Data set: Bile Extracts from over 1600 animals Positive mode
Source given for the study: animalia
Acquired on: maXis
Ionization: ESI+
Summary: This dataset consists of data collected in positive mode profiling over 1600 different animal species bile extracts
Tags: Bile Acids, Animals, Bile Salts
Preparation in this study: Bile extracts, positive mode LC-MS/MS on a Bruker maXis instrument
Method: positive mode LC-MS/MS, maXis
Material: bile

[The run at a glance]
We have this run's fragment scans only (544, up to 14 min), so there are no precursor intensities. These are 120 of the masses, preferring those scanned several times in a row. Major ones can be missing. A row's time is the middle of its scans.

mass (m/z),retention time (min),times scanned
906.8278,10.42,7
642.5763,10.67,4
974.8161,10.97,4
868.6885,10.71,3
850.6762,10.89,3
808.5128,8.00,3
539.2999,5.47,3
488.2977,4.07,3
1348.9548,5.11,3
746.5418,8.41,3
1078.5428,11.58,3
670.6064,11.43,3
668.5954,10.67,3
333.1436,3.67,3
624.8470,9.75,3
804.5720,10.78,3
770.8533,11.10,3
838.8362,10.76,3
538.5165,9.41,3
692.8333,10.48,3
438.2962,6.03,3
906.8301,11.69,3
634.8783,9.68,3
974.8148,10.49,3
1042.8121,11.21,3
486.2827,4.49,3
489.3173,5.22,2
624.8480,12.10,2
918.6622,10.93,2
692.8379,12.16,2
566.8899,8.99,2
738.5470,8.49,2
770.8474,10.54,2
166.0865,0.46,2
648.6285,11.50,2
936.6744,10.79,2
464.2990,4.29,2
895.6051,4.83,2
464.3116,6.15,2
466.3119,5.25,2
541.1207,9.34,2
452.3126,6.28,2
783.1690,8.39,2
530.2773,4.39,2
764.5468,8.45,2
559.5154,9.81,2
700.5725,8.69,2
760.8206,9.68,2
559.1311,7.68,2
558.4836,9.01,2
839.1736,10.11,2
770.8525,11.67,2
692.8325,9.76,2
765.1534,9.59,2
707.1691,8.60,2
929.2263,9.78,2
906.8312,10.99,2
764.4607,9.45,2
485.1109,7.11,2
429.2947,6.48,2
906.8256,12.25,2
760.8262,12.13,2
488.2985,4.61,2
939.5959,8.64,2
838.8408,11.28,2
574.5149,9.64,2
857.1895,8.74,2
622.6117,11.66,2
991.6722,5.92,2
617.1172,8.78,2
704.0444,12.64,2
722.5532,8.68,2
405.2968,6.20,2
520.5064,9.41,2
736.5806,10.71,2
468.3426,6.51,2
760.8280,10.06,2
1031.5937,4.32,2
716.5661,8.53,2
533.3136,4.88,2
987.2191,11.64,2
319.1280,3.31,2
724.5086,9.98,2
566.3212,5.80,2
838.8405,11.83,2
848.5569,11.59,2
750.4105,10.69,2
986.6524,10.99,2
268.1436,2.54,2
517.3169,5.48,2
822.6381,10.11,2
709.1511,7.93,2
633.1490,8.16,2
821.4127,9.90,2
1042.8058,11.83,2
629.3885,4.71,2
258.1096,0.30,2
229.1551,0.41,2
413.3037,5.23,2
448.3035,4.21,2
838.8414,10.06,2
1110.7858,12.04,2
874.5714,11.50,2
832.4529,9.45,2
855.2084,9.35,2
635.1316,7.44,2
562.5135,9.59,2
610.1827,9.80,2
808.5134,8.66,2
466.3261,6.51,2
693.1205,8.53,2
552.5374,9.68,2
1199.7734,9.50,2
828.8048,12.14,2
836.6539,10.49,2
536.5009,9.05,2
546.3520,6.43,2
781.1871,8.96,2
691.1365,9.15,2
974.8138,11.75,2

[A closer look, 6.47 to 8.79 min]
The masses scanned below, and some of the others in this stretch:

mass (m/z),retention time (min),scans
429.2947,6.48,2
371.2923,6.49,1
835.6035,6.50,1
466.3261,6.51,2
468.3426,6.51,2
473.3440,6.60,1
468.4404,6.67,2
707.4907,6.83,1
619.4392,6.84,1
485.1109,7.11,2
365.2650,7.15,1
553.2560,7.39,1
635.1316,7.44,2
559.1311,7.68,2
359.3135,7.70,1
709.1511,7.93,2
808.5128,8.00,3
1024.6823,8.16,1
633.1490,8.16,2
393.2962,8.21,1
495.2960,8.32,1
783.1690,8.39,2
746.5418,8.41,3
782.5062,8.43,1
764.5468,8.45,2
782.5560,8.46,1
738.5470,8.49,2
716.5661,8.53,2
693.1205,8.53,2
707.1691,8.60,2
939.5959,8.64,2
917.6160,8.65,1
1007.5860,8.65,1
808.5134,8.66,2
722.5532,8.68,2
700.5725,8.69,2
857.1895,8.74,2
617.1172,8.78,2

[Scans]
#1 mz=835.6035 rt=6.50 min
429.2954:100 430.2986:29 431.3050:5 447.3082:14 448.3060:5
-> Best ion formula, uncertain: C50H84NaO8+. Likely class: Steroids and steroid derivatives.
Peak assignments: 431.3050: C23H43O7+

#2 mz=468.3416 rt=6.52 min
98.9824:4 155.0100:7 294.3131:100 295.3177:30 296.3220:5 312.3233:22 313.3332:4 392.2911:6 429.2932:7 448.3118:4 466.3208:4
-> Ion formula C23H51NO6P+; adduct and structure open. This scan alone may not settle the call.
Peak assignments: 392.2911: C20H43NO4P+ loss of C3H8O2; 312.3233: C20H42NO+ loss of C3H9O5P; 294.3131: C20H40N+; 155.0100: C3H8O5P+

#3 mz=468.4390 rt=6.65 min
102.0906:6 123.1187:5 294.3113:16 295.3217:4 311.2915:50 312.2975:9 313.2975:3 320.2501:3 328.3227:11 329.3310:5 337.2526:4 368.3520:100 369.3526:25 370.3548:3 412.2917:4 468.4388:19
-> [M+H]+ of C29H57NO3; a weak lead is CCCCCCCCCCCCCCCCCC(=O)OCCN1C(C)(C)CC(O)CC1(C)C or something close to it. Likely class: Fatty Acyls.
Peak assignments: 468.4388: precursor; 368.3520: C23H46NO2+ loss of C6H12O; 328.3227: C20H42NO2+ loss of C9H16O; 311.2915: C20H39O2+ loss of C9H19NO; 102.0906: C5H12NO+

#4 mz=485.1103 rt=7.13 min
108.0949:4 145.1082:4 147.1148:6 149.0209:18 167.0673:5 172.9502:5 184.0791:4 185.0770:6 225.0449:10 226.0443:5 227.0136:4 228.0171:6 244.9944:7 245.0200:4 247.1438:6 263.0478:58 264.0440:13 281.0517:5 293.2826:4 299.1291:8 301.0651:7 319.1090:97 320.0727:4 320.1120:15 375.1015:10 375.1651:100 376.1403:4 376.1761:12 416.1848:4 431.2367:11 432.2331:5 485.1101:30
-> Best ion formula, uncertain: C23H21F3N2NaO3S+. Another ion of the same compound would help confirm this.

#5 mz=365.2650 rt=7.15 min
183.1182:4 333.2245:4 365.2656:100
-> Ion formula C20H38NaO4+; adduct and structure open. Another ion of the same compound would help confirm this.

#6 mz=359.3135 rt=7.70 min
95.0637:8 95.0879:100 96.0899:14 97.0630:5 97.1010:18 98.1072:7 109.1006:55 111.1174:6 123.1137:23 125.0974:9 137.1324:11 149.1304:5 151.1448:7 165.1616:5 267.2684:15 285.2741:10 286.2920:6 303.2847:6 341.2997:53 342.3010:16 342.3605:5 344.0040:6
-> Ion formula C21H43O4+; adduct and structure open. This scan alone may not settle the call. Much of the strong signal is not assigned to this ion.

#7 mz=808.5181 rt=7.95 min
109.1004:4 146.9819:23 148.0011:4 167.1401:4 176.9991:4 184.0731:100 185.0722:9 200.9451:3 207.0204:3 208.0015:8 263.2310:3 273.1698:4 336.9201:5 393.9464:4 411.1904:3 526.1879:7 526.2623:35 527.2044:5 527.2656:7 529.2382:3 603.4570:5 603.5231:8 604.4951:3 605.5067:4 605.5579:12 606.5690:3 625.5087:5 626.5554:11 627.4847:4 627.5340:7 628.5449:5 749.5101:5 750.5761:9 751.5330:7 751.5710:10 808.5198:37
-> A weak lead: PC 36:7;O2, C44H74NO10P, [M+H]+. This scan alone may not settle the call.
Peak assignments: 808.5198: precursor; 749.5101: C43H74O8P+ loss of CHNO2; 627.5340: C41H71O4+ loss of C3H4NO6P; 605.5067: C38H70O3P+; 527.2044: C25H36O10P+; 526.1879: C24H33NO10P+; 184.0731: C5H15NO4P+; 109.1004: C8H13+

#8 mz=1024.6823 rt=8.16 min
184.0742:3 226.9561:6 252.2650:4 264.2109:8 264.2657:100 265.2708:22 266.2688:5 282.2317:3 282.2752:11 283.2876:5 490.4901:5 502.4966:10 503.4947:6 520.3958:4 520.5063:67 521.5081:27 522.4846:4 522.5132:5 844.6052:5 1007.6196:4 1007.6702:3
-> [M+H]+ of C52H97NO18; a weak lead is iGb3Cer d18:1/16:0, CCCCCCCCCCCCCC=CC(O)C(COC1OC(CO)C(OC2OC(CO)C(O)C(OC3OC(CO)C(O)C(O)C3O)C2O)C(O)C1O)NC(=O)CCCCCCCCCCCCCCC or something close to it. Much of the strong signal is not assigned to this ion.

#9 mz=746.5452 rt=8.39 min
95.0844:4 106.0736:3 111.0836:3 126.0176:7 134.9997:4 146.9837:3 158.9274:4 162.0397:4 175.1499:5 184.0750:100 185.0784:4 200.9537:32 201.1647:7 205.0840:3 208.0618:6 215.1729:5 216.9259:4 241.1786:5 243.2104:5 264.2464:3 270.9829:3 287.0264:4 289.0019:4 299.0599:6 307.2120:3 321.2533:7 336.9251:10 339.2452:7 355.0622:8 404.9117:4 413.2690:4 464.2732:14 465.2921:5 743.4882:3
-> A weak lead: LPC 36:6, C44H78NO7P, [M+H-H2O]+.
Peak assignments: 321.2533: C17H38O3P+; 243.2104: C18H27+; 241.1786: C14H25O3+; 201.1647: C15H21+; 175.1499: C13H19+; 126.0176: C5H4NO3+

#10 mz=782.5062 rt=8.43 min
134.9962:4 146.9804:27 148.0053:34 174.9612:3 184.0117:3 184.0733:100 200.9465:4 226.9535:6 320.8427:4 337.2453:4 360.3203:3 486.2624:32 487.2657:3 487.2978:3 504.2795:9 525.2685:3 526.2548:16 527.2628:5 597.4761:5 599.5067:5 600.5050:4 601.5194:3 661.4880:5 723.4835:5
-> Likely the lipid PE 36:2 (C41H78NO8P, [M+K]+). Another ion of the same compound would help confirm this.
Peak assignments: 661.4880: C35H75KO6P+ loss of C6H3NO2; 486.2624: C24H41NO7P+

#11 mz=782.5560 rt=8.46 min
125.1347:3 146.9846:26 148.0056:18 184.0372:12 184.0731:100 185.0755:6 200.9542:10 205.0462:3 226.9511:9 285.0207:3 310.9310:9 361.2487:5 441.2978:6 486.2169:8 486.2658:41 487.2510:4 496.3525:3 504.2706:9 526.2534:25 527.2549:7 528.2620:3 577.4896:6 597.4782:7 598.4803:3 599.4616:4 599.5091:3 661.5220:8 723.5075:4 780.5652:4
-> Best ion formula, uncertain: C42H82NNaO8P+. This scan alone may not settle the call.
Peak assignments: 661.5220: C37H74O7P+ loss of C5H8NNaO; 441.2978: C21H46O7P+; 200.9542: C4H3NaO6P+; 146.9846: C4H4O4P+

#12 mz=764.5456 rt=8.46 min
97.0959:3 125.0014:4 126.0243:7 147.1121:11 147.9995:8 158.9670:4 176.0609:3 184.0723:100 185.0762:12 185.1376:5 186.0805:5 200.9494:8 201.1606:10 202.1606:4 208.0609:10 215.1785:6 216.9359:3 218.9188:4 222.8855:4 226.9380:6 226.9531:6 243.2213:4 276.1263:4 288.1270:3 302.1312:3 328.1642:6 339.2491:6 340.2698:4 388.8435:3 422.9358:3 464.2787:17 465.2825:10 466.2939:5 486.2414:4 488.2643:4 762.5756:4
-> A weak lead: PC 32:1;O2, C40H78NO10P, [M+H]+.
Peak assignments: 486.2414: C20H41NO10P+; 466.2939: C22H45NO7P+; 464.2787: C22H43NO7P+; 215.1785: C16H23+; 208.0609: C10H10NO4+; 184.0723: C5H15NO4P+

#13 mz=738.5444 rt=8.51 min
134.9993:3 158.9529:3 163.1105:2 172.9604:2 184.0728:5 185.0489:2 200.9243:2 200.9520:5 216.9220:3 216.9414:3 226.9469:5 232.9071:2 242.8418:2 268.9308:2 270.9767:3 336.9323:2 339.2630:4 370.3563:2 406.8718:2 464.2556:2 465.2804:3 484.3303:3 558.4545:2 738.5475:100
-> ether phosphatidylcholine; PC O-34:5; C42H76NO7P; [M+H]+.
Peak assignments: 738.5475: precursor; 558.4545: C35H60NO4+ loss of C7H17O3P; 339.2630: C17H40O4P+; 184.0728: C5H15NO4P+; 163.1105: C11H15O+

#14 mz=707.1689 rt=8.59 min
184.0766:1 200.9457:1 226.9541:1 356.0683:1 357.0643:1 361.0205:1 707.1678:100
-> Likely siloxane background ion. This scan alone may not settle the call.

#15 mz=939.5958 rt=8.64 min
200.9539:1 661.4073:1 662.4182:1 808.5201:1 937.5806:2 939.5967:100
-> Best ion formula, uncertain: C51H88O13P+. This scan alone may not settle the call.

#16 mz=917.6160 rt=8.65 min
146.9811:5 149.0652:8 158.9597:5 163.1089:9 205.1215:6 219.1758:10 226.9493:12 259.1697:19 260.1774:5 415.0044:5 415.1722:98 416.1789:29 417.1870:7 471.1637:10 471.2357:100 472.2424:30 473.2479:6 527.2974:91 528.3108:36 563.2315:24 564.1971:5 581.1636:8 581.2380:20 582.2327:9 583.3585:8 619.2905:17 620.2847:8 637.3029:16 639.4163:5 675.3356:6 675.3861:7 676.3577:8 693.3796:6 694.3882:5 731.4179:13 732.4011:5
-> Tentatively CC(C)(C)c1cc(CCC(=O)OCC(CO)(COC(=O)CCc2cc(C(C)(C)C)c(O)c(C(C)(C)C)c2)COC(=O)CCc2cc(C(C)(C)C)c(O)c(C(C)(C)C)c2)cc(C(C)(C)C)c1O (C56H84O10, [M+H]+). This scan alone may not settle the call.
Possible structures for C56H84O10 [M+H]+ (probability): CC(C)(C)c1cc(CCC(=O)OCC(CO)(COC(=O)CCc2cc(C(C)(C)C)c(O)c(C(C)(C)C)c2)COC(=O)CCc2cc(C(C)(C)C)c(O)c(C(C)(C)C)c2)cc(C(C)(C)C)c1O 0.66; none of these 0.34
Peak assignments: 731.4179: C44H59O9+ loss of C12H26O; 675.3861: C41H55O8+; 639.4163: C35H59O10+; 637.3029: C36H45O10+; 619.2905: C36H43O9+; 583.3585: C35H51O7+; 581.2380: C32H37O10+; 563.2315: C32H35O9+; 527.2974: C31H43O7+; 259.1697: C17H23O2+; 219.1758: C15H23O+; 205.1215: C13H17O2+

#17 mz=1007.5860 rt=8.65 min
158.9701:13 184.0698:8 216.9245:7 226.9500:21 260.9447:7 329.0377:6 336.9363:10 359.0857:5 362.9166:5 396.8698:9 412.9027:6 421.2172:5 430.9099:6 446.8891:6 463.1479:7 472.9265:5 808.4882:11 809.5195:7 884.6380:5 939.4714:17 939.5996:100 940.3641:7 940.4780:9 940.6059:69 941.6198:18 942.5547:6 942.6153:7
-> Best ion formula, uncertain: C52H89NaO15P+. Another ion of the same compound would help confirm this.

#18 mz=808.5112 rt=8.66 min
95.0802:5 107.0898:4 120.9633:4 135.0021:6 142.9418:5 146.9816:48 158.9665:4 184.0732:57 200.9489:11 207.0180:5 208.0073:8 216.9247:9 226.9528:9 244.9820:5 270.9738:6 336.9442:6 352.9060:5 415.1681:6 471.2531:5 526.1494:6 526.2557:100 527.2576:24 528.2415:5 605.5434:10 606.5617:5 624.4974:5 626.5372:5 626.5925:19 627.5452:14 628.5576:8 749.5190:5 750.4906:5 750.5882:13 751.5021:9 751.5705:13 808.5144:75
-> A weak lead: PC 36:7;O2, C44H74NO10P, [M+H]+. This scan alone may not settle the call.
Peak assignments: 808.5144: precursor; 606.5617: C42H72NO+; 528.2415: C25H39NO9P+; 526.2557: C26H41NO8P+; 471.2531: C24H40O7P+; 244.9820: C8H6O7P+; 184.0732: C5H15NO4P+

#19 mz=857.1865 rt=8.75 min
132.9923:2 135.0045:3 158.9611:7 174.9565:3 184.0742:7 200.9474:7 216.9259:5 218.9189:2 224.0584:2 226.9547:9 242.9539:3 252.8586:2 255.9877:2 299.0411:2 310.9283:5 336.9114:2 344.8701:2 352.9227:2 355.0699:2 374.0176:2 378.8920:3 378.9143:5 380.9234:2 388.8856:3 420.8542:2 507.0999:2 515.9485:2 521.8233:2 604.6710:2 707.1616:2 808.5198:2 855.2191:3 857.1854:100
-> Likely siloxane background ion. This scan alone may not settle the call.

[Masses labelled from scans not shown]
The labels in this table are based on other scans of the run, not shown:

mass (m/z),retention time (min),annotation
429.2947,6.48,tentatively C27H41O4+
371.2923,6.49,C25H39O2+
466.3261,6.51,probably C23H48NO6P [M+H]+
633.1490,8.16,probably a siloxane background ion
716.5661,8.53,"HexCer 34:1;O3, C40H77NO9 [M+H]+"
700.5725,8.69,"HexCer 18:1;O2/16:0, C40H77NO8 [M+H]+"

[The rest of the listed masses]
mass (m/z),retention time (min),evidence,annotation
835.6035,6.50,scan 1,tentatively C50H84NaO8+
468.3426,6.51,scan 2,probably C23H51NO6P+
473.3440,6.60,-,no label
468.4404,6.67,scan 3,"tentatively CCCCCCCCCCCCCCCCCC(=O)OCCN1C(C)(C)CC(O)CC1(C)C or an isomer, C29H57NO3 [M+H]+, usually a lab contaminant"
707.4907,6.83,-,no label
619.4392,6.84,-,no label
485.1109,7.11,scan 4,tentatively C23H21F3N2NaO3S+
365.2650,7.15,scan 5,probably C20H38NaO4+
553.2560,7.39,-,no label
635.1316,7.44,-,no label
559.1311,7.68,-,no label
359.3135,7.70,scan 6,probably C21H43O4+ (the spectrum may be mixed)
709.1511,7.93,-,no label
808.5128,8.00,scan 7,"tentatively PC 36:7;O2, C44H74NO10P [M+H]+"
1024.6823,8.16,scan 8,"tentatively iGb3Cer d18:1/16:0 or an isomer, C52H97NO18 [M+H]+ (the spectrum may be mixed)"
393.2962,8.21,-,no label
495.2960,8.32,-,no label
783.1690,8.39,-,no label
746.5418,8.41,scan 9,"tentatively LPC 36:6, C44H78NO7P [M+H-H2O]+"
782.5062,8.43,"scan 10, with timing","likely PE 36:2, C41H78NO8P [M+K]+, though it may just be [M+2Na-H]+ of the molecule that gives 738.5470 (PC O-34:5)"
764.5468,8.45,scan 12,"tentatively PC 32:1;O2, C40H78NO10P [M+H]+"
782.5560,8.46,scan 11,tentatively C42H82NNaO8P+
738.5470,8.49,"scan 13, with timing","PC O-34:5, C42H76NO7P [M+H]+, though it may just be [M+Na]+ of the molecule that gives 716.5661 (HexCer 34:1;O3)"
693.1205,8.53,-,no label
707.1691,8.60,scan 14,probably a siloxane background ion
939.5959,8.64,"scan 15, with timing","tentatively C51H88O13P+, though it may just be [M+Na]+ of the molecule that gives 917.6160 (C56H84O10), usually a lab contaminant"
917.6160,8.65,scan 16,"tentatively CC(C)(C)c1cc(CCC(=O)OCC(CO)(COC(=O)CCc2cc(C(C)(C)C)c(O)c(C(C)(C)C)c2)COC(=O)CCc2cc(C(C)(C)C)c(O)c(C(C)(C)C)c2)cc(C(C)(C)C)c1O, C56H84O10 [M+H]+, usually a lab contaminant"
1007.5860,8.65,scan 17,tentatively C52H89NaO15P+
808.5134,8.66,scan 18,"tentatively PC 36:7;O2, C44H74NO10P [M+H]+"
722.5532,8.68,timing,probably [M+Na]+ of the molecule that gives 700.5725 (HexCer 18:1;O2/16:0)
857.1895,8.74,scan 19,probably a siloxane background ion
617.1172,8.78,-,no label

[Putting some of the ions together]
- At 8.69 min, 2 masses probably come from one molecule, HexCer 18:1;O2/16:0 (C40H77NO8): 700.5725 [M+H]+ and 722.5532 [M+Na]+.